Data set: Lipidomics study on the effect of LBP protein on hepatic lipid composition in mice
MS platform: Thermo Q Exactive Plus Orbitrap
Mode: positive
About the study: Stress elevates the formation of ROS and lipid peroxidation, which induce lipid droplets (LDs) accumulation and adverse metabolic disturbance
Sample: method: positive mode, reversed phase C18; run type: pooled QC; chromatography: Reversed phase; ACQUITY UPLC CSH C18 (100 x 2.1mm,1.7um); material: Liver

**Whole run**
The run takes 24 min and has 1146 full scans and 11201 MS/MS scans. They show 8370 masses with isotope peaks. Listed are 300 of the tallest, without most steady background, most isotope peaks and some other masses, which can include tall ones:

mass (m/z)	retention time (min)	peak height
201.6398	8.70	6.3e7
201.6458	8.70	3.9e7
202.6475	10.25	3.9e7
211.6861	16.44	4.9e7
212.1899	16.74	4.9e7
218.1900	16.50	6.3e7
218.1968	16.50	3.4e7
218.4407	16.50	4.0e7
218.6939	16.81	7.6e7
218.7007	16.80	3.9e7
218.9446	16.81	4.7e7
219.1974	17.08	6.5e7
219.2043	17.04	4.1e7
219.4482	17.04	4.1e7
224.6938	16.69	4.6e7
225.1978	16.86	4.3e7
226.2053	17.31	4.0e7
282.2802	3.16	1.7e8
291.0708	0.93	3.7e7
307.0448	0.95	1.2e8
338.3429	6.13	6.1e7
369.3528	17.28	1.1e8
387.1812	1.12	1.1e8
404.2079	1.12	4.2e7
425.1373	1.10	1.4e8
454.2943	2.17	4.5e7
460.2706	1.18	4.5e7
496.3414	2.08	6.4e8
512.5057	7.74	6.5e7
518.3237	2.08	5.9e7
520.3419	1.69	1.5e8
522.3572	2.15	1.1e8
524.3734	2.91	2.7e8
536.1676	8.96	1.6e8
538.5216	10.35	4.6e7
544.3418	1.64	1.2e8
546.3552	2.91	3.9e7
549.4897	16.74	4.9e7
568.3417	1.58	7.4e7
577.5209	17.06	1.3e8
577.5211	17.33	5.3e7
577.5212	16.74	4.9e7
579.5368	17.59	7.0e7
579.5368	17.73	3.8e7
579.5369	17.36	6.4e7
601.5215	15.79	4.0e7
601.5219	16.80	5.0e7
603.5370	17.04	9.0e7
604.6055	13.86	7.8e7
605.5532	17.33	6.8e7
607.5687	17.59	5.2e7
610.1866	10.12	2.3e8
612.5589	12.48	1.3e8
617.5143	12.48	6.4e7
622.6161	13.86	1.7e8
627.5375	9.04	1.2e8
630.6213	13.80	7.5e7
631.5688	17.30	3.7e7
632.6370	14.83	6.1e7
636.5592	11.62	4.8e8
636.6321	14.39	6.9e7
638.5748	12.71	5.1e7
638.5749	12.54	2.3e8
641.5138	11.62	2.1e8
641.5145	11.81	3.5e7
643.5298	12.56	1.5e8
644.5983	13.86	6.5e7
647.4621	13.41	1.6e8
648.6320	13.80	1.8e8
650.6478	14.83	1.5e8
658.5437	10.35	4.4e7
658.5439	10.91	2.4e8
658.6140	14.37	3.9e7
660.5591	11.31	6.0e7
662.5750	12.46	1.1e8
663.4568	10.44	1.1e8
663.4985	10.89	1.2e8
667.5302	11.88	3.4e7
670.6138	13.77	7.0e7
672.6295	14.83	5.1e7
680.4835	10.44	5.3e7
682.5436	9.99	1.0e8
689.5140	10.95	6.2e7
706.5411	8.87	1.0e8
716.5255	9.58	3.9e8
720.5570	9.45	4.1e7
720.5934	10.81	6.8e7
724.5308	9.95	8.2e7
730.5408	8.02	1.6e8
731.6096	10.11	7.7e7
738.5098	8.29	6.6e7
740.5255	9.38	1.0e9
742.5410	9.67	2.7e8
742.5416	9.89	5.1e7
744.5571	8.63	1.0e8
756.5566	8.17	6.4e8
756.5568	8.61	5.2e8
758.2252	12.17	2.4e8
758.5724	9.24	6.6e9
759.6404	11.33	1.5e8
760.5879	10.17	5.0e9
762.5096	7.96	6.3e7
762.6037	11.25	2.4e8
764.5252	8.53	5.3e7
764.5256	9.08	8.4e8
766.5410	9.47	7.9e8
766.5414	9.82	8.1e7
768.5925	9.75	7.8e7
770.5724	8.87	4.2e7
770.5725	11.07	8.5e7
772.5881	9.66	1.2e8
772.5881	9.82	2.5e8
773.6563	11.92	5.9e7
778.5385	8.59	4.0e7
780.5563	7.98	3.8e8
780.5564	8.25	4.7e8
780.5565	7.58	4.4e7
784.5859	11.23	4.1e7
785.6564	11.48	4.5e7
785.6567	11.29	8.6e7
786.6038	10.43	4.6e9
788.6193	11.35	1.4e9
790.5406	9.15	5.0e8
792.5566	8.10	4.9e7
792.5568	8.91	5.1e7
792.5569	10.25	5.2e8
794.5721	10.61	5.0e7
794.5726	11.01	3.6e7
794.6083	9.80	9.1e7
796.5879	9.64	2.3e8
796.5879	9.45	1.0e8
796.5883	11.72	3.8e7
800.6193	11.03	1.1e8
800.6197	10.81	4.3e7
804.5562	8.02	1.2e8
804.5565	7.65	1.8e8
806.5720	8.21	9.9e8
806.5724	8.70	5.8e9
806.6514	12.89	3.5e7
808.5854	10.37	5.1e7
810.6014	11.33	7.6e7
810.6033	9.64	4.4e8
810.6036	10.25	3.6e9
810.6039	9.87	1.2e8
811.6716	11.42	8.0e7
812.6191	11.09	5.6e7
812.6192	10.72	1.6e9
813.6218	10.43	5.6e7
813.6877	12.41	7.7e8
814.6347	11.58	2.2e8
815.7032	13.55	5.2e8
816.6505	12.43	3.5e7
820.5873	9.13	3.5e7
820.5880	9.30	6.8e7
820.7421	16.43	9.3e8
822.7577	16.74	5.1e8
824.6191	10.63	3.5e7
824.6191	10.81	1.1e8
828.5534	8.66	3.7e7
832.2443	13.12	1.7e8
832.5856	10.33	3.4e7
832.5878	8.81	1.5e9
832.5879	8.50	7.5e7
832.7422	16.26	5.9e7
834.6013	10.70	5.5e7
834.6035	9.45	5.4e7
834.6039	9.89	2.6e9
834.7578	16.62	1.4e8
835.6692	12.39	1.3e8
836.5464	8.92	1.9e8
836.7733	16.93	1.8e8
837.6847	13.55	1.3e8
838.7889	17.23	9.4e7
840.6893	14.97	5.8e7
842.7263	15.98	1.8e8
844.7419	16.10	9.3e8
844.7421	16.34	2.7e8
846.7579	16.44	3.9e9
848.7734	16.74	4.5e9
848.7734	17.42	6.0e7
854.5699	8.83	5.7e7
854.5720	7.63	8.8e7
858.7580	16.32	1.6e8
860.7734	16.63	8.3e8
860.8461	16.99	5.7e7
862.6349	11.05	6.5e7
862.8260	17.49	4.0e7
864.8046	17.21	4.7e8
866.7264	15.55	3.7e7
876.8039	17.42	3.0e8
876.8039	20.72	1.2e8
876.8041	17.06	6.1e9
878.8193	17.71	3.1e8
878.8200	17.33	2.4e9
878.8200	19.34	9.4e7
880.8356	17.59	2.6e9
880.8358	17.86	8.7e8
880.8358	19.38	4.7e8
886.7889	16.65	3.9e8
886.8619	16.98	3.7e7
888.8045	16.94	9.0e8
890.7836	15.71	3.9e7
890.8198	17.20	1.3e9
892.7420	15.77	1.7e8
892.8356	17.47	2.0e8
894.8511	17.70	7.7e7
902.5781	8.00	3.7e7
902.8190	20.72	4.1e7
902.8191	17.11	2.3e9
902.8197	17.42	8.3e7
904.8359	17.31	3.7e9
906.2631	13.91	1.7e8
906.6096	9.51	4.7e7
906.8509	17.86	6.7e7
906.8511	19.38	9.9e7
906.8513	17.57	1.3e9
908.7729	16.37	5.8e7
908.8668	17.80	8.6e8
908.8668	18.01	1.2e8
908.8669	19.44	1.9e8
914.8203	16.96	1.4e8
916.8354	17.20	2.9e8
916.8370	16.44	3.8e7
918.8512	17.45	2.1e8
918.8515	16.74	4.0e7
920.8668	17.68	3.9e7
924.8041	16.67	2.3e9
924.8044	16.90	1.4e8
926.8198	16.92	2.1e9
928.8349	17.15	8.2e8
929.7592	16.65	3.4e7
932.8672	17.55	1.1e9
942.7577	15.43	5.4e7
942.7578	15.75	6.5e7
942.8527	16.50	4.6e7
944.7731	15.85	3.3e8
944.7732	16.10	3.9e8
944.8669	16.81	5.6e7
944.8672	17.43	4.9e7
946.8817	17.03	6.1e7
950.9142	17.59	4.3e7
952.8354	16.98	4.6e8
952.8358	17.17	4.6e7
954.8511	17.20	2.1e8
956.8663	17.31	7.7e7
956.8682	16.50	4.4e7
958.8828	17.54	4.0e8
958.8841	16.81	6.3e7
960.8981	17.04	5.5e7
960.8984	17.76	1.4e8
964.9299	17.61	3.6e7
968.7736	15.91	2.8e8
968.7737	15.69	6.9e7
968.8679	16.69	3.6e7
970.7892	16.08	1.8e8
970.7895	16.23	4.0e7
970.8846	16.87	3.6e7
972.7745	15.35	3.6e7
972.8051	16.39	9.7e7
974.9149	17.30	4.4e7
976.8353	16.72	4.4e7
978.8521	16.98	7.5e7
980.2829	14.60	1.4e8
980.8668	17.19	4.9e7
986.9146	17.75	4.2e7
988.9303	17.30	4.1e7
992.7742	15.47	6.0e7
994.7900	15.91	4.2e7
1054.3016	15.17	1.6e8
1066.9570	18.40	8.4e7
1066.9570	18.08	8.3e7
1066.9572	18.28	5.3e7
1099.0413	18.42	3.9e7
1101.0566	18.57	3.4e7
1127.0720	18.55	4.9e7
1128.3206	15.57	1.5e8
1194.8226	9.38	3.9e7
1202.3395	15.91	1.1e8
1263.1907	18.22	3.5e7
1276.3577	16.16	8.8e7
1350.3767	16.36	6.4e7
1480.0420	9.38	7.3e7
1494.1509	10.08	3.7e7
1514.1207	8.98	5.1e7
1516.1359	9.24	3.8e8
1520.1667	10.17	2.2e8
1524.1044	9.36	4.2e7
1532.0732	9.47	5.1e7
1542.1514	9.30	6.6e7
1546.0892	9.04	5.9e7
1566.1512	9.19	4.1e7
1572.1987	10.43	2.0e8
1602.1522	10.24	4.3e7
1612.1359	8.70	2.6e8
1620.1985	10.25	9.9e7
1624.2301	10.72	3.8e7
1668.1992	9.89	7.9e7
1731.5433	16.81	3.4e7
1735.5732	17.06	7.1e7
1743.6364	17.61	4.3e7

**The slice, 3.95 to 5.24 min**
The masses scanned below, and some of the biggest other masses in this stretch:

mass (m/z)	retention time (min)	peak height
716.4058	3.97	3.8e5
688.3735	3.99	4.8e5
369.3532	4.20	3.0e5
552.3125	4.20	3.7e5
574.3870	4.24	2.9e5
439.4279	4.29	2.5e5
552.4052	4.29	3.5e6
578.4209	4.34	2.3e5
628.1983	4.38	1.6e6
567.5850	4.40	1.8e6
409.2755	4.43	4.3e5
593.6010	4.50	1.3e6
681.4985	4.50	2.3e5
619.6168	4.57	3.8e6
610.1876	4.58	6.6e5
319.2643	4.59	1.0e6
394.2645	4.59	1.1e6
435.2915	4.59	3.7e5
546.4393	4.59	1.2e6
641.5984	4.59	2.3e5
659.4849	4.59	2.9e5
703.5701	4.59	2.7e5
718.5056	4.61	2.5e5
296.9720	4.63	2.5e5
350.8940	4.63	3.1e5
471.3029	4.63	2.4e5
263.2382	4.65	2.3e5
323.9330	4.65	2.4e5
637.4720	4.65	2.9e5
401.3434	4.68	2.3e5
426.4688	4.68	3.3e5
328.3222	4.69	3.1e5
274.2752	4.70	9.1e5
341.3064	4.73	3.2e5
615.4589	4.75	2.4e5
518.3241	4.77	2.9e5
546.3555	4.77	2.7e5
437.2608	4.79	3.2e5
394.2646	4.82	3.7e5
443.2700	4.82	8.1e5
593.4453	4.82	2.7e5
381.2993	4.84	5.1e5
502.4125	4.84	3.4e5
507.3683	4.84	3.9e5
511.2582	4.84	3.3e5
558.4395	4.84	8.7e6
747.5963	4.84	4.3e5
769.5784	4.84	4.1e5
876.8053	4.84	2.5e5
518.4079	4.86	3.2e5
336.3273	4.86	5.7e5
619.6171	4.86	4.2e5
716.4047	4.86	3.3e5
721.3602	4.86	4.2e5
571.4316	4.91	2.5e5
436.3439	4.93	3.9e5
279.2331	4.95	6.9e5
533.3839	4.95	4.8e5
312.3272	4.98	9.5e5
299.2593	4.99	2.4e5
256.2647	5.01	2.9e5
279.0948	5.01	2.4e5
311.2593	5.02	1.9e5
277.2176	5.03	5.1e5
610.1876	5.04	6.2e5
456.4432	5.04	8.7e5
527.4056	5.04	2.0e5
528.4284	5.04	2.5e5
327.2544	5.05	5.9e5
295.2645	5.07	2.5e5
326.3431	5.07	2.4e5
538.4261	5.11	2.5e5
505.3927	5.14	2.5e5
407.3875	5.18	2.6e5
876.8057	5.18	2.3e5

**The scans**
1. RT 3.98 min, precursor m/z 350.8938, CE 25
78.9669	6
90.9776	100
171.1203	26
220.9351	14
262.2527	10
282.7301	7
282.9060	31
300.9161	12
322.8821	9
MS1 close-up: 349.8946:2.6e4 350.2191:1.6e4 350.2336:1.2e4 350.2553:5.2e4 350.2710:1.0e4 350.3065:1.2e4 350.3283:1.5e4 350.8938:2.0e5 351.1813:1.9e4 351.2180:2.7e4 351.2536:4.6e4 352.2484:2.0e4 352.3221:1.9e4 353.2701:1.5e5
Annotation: Likely inorganic or metal-containing ion. Estimated probability 0.80.

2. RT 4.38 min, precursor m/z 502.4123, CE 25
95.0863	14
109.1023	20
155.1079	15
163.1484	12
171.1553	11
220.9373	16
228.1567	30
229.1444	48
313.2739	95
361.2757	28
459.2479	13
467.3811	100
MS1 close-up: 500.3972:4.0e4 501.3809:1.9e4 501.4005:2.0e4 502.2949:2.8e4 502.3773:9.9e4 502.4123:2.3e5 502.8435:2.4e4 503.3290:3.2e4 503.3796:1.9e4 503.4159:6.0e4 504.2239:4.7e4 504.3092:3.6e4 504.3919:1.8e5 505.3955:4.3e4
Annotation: The ion is C28H56NO6+. This scan alone may not settle the call.

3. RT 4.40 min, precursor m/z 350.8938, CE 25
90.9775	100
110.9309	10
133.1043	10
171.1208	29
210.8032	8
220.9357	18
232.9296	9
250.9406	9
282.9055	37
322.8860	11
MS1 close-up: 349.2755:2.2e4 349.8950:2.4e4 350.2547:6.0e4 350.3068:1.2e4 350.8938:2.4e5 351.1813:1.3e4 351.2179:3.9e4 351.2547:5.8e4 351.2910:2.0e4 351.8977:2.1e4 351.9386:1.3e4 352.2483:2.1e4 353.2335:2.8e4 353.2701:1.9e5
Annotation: Likely inorganic or metal-containing ion. Estimated probability 0.80.

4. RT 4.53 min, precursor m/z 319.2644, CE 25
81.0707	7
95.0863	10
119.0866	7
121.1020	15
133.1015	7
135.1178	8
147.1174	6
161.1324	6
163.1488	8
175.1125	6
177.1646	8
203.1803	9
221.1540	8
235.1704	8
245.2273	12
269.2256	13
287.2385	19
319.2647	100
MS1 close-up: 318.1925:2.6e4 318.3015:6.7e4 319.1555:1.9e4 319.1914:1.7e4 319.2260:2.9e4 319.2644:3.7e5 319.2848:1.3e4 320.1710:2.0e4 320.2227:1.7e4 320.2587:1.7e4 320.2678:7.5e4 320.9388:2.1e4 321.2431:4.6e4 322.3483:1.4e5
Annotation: C21H34O2, seen as [M+H]+: FA 20:4 methyl ester. Double-bond position and branching are not determined. Class: fatty acid ester.
Fragment ions:
- 95.0863 = C7H11+
- 119.0866 = C9H11+
- 121.1020 = C9H13+
- 133.1015 = C10H13+
- 135.1178 = C10H15+
- 147.1174 = C11H15+
- 163.1488 = C12H19+
- 175.1125 = C12H15O+
- 177.1646 = C13H21+
- 203.1803 = C15H23+
- 235.1704 = C15H23O2+
- 245.2273 = C18H29+
- 287.2385 = C20H31O+
- 319.2647 = precursor

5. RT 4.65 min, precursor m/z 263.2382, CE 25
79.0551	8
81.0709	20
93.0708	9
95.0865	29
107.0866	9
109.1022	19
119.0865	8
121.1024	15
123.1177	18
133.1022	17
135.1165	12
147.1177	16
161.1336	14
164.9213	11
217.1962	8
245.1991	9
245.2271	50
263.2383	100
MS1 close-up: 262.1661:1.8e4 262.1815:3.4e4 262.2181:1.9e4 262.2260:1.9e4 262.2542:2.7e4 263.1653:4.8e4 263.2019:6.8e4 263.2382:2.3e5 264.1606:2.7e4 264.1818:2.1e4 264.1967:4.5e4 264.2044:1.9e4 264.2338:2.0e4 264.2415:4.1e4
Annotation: The ion is C18H31O+. Estimated probability 1.00. Class: Fatty Acyls.
Fragment ions:
- 79.0551 = C6H7+
- 81.0709 = C6H9+
- 93.0708 = C7H9+
- 95.0865 = C7H11+
- 107.0866 = C8H11+
- 109.1022 = C8H13+
- 119.0865 = C9H11+
- 121.1024 = C9H13+
- 123.1177 = C9H15+
- 133.1022 = C10H13+
- 147.1177 = C11H15+
- 161.1336 = C12H17+
- 217.1962 = C16H25+
- 263.2383 = precursor

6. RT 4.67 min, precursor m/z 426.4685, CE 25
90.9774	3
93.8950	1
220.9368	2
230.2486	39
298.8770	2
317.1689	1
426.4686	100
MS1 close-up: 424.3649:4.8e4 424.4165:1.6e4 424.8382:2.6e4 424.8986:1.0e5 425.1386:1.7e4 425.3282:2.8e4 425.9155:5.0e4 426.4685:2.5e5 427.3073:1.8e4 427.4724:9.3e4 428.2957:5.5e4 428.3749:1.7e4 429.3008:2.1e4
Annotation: Best ion formula, uncertain: C28H60NO+.

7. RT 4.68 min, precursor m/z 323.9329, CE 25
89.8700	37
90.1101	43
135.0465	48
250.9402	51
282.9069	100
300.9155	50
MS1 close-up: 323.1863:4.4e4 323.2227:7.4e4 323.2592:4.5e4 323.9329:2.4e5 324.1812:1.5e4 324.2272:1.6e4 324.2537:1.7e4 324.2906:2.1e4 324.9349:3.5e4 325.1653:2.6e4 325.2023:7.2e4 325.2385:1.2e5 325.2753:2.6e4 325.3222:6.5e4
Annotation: Likely inorganic or metal-containing ion. Estimated probability 0.65.

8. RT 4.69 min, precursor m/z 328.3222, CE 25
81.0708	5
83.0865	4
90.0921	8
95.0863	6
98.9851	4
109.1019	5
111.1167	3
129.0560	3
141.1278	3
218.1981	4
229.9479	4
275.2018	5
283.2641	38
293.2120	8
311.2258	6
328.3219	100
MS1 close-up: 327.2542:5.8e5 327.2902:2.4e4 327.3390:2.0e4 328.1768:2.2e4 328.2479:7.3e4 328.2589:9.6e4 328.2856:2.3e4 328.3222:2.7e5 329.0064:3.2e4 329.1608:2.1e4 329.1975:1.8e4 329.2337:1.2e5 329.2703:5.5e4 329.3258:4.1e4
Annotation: The ion is C20H42NO2+.

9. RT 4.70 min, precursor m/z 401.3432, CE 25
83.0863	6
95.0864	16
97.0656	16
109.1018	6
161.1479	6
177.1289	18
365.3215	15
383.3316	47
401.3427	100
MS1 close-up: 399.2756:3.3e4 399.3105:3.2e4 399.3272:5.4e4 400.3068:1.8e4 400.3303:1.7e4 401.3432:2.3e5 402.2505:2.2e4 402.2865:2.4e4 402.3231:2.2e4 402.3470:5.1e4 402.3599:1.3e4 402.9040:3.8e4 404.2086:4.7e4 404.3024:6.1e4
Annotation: The ion is C27H45O2+.

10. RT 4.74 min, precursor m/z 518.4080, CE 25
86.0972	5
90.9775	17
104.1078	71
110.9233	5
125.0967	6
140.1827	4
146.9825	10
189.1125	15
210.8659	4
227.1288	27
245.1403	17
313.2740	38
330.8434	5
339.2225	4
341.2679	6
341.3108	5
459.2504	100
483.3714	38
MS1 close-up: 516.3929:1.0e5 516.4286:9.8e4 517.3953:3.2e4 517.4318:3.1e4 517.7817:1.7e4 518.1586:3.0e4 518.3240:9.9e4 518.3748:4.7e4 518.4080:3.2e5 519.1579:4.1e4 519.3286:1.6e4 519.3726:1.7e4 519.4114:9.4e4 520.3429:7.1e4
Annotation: The ion is C28H56NO7+. This scan alone may not settle the call.

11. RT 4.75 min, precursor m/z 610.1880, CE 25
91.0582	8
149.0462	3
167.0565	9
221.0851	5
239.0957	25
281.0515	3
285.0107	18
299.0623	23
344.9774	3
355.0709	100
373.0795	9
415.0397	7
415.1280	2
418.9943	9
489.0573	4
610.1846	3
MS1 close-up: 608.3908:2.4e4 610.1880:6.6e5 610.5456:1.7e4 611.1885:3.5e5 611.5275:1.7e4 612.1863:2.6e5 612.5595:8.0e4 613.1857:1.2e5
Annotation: Likely siloxane background ion. Estimated probability 0.95.

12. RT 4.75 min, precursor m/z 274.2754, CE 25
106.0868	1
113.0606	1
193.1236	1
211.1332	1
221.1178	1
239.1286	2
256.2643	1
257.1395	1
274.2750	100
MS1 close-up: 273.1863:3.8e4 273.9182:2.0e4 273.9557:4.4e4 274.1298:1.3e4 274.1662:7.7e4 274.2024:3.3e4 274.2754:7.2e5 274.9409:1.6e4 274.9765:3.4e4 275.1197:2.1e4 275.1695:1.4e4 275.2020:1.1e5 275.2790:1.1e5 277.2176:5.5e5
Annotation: Best ion formula, uncertain: C16H36NO2+.

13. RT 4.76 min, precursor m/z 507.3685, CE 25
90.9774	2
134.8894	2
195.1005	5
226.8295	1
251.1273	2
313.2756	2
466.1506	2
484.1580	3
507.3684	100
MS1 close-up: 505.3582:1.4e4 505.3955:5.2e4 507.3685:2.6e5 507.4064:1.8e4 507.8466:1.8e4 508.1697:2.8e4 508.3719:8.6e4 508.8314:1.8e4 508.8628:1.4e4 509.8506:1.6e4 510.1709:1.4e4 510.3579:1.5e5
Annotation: Best ion formula, uncertain: C28H52NaO6+.
Fragment ions:
- 195.1005 = C9H16NaO3+
- 251.1273 = C12H20NaO4+
- 313.2756 = C19H37O3+
- 507.3684 = precursor

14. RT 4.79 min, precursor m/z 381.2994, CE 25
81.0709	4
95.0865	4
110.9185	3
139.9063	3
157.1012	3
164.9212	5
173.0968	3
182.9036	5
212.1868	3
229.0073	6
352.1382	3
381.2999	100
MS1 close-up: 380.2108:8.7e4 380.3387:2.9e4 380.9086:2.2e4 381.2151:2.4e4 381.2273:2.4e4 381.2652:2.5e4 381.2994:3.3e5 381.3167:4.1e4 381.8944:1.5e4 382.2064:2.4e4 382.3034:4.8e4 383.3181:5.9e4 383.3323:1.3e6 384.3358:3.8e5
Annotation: The ion is C21H42NaO4+. This ion alone may not settle the call.

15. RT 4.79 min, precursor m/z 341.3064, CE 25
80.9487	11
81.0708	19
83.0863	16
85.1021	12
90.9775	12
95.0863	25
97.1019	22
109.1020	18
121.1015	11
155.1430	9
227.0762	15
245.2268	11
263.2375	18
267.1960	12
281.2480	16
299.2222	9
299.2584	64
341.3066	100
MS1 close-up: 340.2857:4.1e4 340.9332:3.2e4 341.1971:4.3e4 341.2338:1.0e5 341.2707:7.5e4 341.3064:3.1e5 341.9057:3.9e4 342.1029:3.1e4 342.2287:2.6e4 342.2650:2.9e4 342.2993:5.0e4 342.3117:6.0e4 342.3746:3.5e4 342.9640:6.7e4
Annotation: The ion is C21H41O3+. This scan alone may not settle the call.

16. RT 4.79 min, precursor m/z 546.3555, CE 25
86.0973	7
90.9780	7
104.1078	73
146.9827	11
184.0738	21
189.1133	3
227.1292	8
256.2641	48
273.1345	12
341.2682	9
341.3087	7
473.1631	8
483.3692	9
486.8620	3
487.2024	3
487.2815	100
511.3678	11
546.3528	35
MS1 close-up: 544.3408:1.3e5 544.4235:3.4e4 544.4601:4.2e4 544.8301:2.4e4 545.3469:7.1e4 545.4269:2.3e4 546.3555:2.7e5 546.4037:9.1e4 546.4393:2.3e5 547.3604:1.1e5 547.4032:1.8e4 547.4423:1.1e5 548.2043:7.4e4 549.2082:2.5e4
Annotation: Tentatively the lipid LPC 18:0 (C26H54NO7P, [M+Na]+). Estimated probability 0.58. The spectrum may be mixed.
Fragment ions:
- 86.0973 = C5H12N+
- 104.1078 = C5H14NO+
- 146.9827 = C2H5NaO4P+
- 227.1292 = C12H19O4+
- 341.2682 = C18H38NaO4+
- 341.3087 = C21H41O3+
- 487.2815 = C23H45NaO7P+
- 546.3528 = precursor

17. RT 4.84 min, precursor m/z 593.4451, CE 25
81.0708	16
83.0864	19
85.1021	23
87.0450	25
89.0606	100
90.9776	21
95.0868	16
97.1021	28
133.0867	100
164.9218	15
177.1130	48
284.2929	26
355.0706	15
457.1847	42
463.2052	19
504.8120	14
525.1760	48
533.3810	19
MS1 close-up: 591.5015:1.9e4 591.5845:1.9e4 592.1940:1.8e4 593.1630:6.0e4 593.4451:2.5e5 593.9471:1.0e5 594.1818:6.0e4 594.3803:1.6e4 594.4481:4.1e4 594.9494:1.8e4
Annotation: Small ions: 133.0867 C6H13O3+, 97.1021 C7H13+, 95.0868 C7H11+, 89.0606 C4H9O2+, 87.0450 C4H7O2+, 85.1021 C6H13+, 83.0864 C6H11+, 81.0708 C6H9+. Commonly read as 133.0867 (polyethylene glycol unit), 89.0606 (polyethylene glycol unit), though other structures fit. Formula candidates: C35H61O7+, score 0.27. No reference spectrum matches.

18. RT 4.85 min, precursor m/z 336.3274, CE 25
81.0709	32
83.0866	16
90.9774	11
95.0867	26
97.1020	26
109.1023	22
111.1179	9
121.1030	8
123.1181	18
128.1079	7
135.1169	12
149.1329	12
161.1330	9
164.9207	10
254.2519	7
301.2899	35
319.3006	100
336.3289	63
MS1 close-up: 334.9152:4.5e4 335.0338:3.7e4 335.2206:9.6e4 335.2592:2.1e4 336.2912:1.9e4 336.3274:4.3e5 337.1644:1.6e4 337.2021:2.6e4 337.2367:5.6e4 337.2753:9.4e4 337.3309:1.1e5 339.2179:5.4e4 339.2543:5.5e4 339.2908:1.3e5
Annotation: The ion is C22H42NO+.

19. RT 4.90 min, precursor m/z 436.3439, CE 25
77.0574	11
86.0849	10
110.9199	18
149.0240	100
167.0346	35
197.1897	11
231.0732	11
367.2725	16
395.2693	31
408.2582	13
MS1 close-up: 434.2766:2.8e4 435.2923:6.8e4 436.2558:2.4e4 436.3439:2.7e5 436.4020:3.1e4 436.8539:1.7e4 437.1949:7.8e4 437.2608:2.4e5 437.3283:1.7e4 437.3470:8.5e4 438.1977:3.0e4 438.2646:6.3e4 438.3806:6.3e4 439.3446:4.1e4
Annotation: Best ion formula, uncertain: C26H46NO4+. Estimated probability 0.84. Class: Benzene and substituted derivatives.
Chance of each structure for C26H42O4 [M+NH4]+:
- Dinonyl phthalate, CCCCCCCCCOC(=O)c1ccccc1C(=O)OCCCCCCCCC, p=16%
- 2-octadecoxycarbonylbenzoic acid, CCCCCCCCCCCCCCCCCCOC(=O)c1ccccc1C(=O)O, p=7%
- Octyl decyl phthalate, CCCCCCCCCCOC(=O)c1ccccc1C(=O)OCCCCCCCC, p=6%
- bis(2-ethylheptyl) benzene-1,2-dicarboxylate, CCCCCC(CC)COC(=O)c1ccccc1C(=O)OCC(CC)CCCCC, p=6%
- not listed, p=65%
Fragment ions:
- 149.0240 = C8H5O3+
- 167.0346 = C8H7O4+

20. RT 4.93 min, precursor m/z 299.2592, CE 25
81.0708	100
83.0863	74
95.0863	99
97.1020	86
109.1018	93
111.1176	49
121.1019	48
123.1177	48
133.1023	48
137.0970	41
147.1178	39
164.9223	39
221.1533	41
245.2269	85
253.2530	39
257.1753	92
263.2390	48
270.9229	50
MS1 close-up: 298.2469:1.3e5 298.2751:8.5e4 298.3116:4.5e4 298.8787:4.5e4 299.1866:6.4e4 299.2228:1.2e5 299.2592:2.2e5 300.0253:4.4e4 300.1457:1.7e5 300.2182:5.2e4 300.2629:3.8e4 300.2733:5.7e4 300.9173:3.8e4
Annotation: C18H35O3+; most likely C18H34O3 as [M+H]+. No structure assigned. Estimated probability 0.77. The spectrum may be mixed.
Chance of each structure for C18H34O3 [M+H]+:
- FA 18:1+1O, CCCCCCCCC1OC1CCCCCCCC(=O)O, p=11%
- 10-Oxooctadecanoic acid, CCCCCCCCC(=O)CCCCCCCCC(=O)O, p=5%
- 12-Oxooctadecanoic acid, CCCCCCC(=O)CCCCCCCCCCC(=O)O, p=4%
- not listed, p=80%
Fragment ions:
- 81.0708 = C6H9+
- 83.0863 = C6H11+
- 95.0863 = C7H11+
- 97.1020 = C7H13+
- 109.1018 = C8H13+
- 111.1176 = C8H15+
- 121.1019 = C9H13+
- 123.1177 = C9H15+
- 133.1023 = C10H13+
- 137.0970 = C9H13O+
- 147.1178 = C11H15+
- 263.2390 = C18H31O+

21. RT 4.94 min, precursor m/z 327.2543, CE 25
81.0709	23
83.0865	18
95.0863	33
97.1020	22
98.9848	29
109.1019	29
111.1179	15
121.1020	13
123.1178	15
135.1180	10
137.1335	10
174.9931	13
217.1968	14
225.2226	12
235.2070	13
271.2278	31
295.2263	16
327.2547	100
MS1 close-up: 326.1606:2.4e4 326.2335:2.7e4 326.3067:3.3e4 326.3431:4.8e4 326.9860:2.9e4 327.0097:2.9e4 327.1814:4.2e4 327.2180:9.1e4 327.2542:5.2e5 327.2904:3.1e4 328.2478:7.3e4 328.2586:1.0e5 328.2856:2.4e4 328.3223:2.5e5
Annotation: The ion is C19H35O4+. This scan alone may not settle the call. Estimated probability 0.95.
Fragment ions:
- 81.0709 = C6H9+
- 83.0865 = C6H11+
- 95.0863 = C7H11+
- 97.1020 = C7H13+
- 109.1019 = C8H13+
- 111.1179 = C8H15+
- 121.1020 = C9H13+
- 123.1178 = C9H15+
- 135.1180 = C10H15+
- 137.1335 = C10H17+
- 217.1968 = C16H25+
- 225.2226 = C15H29O+
- 235.2070 = C16H27O+
- 271.2278 = C16H31O3+
- 327.2547 = precursor

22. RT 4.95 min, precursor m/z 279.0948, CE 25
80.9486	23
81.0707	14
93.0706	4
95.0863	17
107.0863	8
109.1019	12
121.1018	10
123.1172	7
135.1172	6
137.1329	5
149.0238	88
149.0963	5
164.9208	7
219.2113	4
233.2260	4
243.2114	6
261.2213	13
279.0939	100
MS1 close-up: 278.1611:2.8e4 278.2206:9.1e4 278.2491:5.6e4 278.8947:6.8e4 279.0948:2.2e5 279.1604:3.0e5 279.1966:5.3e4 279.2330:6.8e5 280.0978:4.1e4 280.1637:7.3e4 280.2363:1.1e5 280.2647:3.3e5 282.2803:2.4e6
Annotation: Small ions: 95.0863 C7H11+, 93.0706 C7H9+, 81.0707 C6H9+. No formula scored well. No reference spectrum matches. The spectrum may be mixed.

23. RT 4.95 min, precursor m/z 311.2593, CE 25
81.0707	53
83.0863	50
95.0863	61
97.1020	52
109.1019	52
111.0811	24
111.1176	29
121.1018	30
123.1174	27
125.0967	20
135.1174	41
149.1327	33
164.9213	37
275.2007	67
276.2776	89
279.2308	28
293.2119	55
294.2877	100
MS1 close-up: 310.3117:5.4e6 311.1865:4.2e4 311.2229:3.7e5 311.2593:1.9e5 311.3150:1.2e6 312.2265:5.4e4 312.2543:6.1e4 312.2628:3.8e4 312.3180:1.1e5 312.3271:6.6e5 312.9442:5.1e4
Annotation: The ion is C19H35O3+. Estimated probability 0.94. The spectrum may be mixed.
Fragment ions:
- 81.0707 = C6H9+
- 83.0863 = C6H11+
- 95.0863 = C7H11+
- 97.1020 = C7H13+
- 109.1019 = C8H13+
- 111.0811 = C7H11O+
- 111.1176 = C8H15+
- 121.1018 = C9H13+
- 123.1174 = C9H15+
- 125.0967 = C8H13O+
- 135.1174 = C10H15+
- 149.1327 = C11H17+

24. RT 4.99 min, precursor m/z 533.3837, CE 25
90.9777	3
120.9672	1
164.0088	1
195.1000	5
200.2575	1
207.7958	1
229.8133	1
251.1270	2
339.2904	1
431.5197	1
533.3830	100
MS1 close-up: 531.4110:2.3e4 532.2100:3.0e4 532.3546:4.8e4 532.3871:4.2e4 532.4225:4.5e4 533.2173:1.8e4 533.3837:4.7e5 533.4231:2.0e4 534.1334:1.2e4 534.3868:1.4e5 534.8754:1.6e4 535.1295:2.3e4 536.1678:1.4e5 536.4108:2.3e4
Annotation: Best ion formula, uncertain: C30H54NaO6+.
Fragment ions:
- 164.0088 = C6H5NaO4+•
- 195.1000 = C9H16NaO3+
- 251.1270 = C12H20NaO4+
- 339.2904 = C19H40NaO3+
- 533.3830 = precursor

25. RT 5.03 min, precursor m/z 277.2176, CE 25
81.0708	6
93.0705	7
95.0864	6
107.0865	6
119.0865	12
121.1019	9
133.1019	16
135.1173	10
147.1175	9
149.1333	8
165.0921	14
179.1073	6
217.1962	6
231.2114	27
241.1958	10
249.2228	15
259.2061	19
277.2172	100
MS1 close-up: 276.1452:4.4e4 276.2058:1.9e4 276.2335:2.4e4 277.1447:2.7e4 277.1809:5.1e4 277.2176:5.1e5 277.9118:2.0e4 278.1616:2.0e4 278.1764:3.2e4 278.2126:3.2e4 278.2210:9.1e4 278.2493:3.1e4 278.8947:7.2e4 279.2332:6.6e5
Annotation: The ion is C18H29O2+. Estimated probability 1.00.
Fragment ions:
- 81.0708 = C6H9+
- 93.0705 = C7H9+
- 95.0864 = C7H11+
- 107.0865 = C8H11+
- 119.0865 = C9H11+
- 121.1019 = C9H13+
- 133.1019 = C10H13+
- 135.1173 = C10H15+
- 147.1175 = C11H15+
- 149.1333 = C11H17+
- 165.0921 = C10H13O2+
- 179.1073 = C11H15O2+
- 217.1962 = C16H25+
- 249.2228 = C17H29O+
- 277.2172 = precursor

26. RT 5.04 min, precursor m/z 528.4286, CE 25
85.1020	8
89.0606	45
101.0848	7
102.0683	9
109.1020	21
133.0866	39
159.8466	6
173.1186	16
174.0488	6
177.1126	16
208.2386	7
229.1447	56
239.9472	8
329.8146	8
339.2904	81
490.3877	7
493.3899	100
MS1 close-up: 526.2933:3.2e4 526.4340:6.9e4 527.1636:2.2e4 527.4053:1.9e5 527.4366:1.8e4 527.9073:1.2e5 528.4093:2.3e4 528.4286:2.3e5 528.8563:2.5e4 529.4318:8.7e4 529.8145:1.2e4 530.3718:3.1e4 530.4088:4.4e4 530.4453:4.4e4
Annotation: Best ion formula, uncertain: C30H58NO6+. Estimated probability 0.89. Class: Glycerolipids. This ion alone may not settle the call.
Fragment ions:
- 85.1020 = C6H13+
- 109.1020 = C8H13+
- 173.1186 = C9H17O3+
- 229.1447 = C12H21O4+

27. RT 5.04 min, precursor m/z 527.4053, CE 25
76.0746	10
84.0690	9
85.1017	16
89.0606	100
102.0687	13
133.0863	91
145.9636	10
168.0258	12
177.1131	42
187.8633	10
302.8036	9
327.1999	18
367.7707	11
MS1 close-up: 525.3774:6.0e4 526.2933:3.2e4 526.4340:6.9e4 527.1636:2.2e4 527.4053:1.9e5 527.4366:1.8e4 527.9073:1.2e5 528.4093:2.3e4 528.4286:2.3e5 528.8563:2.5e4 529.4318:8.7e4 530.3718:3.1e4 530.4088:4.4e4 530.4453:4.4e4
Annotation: Small ions: 89.0606 C4H9O2+, 85.1017 C6H13+. Commonly read as 89.0606 (polyethylene glycol unit), though other structures fit. Formula candidates: C24H55N4O8+, score 0.34. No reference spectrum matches.

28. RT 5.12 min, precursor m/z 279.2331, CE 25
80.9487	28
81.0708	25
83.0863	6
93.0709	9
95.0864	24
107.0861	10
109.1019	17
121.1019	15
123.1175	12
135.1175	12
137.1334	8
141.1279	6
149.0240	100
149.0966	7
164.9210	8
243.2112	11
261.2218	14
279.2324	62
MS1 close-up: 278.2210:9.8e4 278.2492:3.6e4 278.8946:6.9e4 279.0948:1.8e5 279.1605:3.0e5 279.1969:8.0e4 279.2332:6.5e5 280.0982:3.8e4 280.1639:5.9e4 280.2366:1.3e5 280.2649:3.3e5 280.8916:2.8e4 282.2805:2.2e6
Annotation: The ion is C18H31O2+. The spectrum may be mixed.

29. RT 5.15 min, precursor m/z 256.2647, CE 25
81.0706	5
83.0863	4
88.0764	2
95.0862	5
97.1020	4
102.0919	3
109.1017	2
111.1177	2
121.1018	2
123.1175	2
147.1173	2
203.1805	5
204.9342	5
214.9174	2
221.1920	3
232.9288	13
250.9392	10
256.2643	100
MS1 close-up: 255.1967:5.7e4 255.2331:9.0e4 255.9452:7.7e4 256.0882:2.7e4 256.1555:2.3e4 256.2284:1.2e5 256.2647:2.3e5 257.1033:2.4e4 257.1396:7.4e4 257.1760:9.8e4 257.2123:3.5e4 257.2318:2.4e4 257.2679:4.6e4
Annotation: Best ion formula, uncertain: C16H34NO+. This scan alone may not settle the call. The spectrum may be mixed.

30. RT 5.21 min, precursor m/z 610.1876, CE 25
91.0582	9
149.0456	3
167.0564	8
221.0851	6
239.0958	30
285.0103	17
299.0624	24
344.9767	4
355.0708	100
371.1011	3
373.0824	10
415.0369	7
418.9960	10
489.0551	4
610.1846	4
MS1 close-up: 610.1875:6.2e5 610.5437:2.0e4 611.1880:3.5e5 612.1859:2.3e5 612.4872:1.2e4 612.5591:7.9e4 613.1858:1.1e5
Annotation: Likely siloxane background ion. Estimated probability 0.95.

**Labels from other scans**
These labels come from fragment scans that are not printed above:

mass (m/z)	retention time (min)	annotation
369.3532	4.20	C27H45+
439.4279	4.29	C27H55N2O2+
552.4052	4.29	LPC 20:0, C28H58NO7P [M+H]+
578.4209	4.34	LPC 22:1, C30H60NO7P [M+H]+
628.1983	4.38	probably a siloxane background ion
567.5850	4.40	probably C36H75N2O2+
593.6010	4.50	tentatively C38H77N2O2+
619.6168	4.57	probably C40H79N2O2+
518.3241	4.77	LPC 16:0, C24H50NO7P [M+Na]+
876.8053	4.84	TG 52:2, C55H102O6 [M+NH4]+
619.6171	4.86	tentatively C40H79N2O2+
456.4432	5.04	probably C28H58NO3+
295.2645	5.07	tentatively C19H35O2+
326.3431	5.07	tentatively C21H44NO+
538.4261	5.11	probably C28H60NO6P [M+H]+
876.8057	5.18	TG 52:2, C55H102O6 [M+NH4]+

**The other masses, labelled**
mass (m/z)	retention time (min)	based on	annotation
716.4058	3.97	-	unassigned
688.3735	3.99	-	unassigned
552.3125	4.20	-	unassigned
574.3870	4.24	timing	probably [M+Na]+ of the molecule that gives 552.4052 (LPC 20:0)
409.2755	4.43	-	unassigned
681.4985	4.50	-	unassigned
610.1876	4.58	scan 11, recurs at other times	probably a siloxane background ion (perhaps background, or a peak's tail)
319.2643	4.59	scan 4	putatively FA 20:4 methyl ester, C21H34O2 [M+H]+
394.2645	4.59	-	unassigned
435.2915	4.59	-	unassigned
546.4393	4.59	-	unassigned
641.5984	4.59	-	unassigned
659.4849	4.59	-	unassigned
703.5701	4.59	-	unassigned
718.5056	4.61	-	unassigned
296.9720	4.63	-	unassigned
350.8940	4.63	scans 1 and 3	probably an inorganic or metal-containing ion
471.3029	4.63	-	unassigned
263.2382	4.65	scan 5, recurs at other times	C18H31O+ (perhaps background, or a peak's tail)
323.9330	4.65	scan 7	probably an inorganic or metal-containing ion
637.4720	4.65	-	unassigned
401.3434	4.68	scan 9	probably C27H45O2+
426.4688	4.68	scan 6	tentatively C28H60NO+
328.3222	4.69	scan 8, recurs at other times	probably C20H42NO2+ (perhaps background, or a peak's tail)
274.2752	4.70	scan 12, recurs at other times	tentatively C16H36NO2+ (perhaps background, or a peak's tail)
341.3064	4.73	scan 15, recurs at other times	probably C21H41O3+ (perhaps background, or a peak's tail)
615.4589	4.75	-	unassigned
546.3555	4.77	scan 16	tentatively LPC 18:0, C26H54NO7P [M+Na]+ (the spectrum may be mixed)
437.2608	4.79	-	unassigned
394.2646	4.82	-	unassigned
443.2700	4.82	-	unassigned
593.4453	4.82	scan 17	unassigned
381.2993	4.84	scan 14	probably C21H42NaO4+
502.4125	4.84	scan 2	probably C28H56NO6+
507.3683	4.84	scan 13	tentatively C28H52NaO6+
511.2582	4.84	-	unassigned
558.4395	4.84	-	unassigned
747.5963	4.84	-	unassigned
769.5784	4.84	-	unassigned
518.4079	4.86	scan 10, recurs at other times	probably C28H56NO7+ (perhaps background, or a peak's tail)
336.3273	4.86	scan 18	probably C22H42NO+
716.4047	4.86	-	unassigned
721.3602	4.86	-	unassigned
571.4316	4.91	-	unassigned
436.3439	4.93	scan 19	tentatively C26H46NO4+
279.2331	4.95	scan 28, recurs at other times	probably C18H31O2+ (the spectrum may be mixed) (perhaps background, or a peak's tail)
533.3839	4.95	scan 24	tentatively C30H54NaO6+
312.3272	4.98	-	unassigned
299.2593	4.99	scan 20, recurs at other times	probably C18H34O3 [M+H]+ (the spectrum may be mixed) (perhaps background, or a peak's tail)
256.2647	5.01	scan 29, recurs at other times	tentatively C16H34NO+ (the spectrum may be mixed) (perhaps background, or a peak's tail)
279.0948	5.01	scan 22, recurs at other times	unassigned (perhaps background, or a peak's tail)
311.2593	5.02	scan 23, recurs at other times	C19H35O3+ (the spectrum may be mixed) (perhaps background, or a peak's tail)
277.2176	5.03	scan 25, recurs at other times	C18H29O2+ (perhaps background, or a peak's tail)
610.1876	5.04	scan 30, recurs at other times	probably a siloxane background ion (perhaps background, or a peak's tail)
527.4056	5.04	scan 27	unassigned
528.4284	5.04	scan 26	tentatively C30H58NO6+
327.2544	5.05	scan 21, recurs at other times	probably C19H35O4+ (perhaps background, or a peak's tail)
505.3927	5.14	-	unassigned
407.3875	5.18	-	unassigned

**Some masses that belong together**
- At 4.29 min, 2 masses probably come from one molecule, LPC 20:0 (C28H58NO7P): 552.4052 [M+H]+ and 574.3870 [M+Na]+.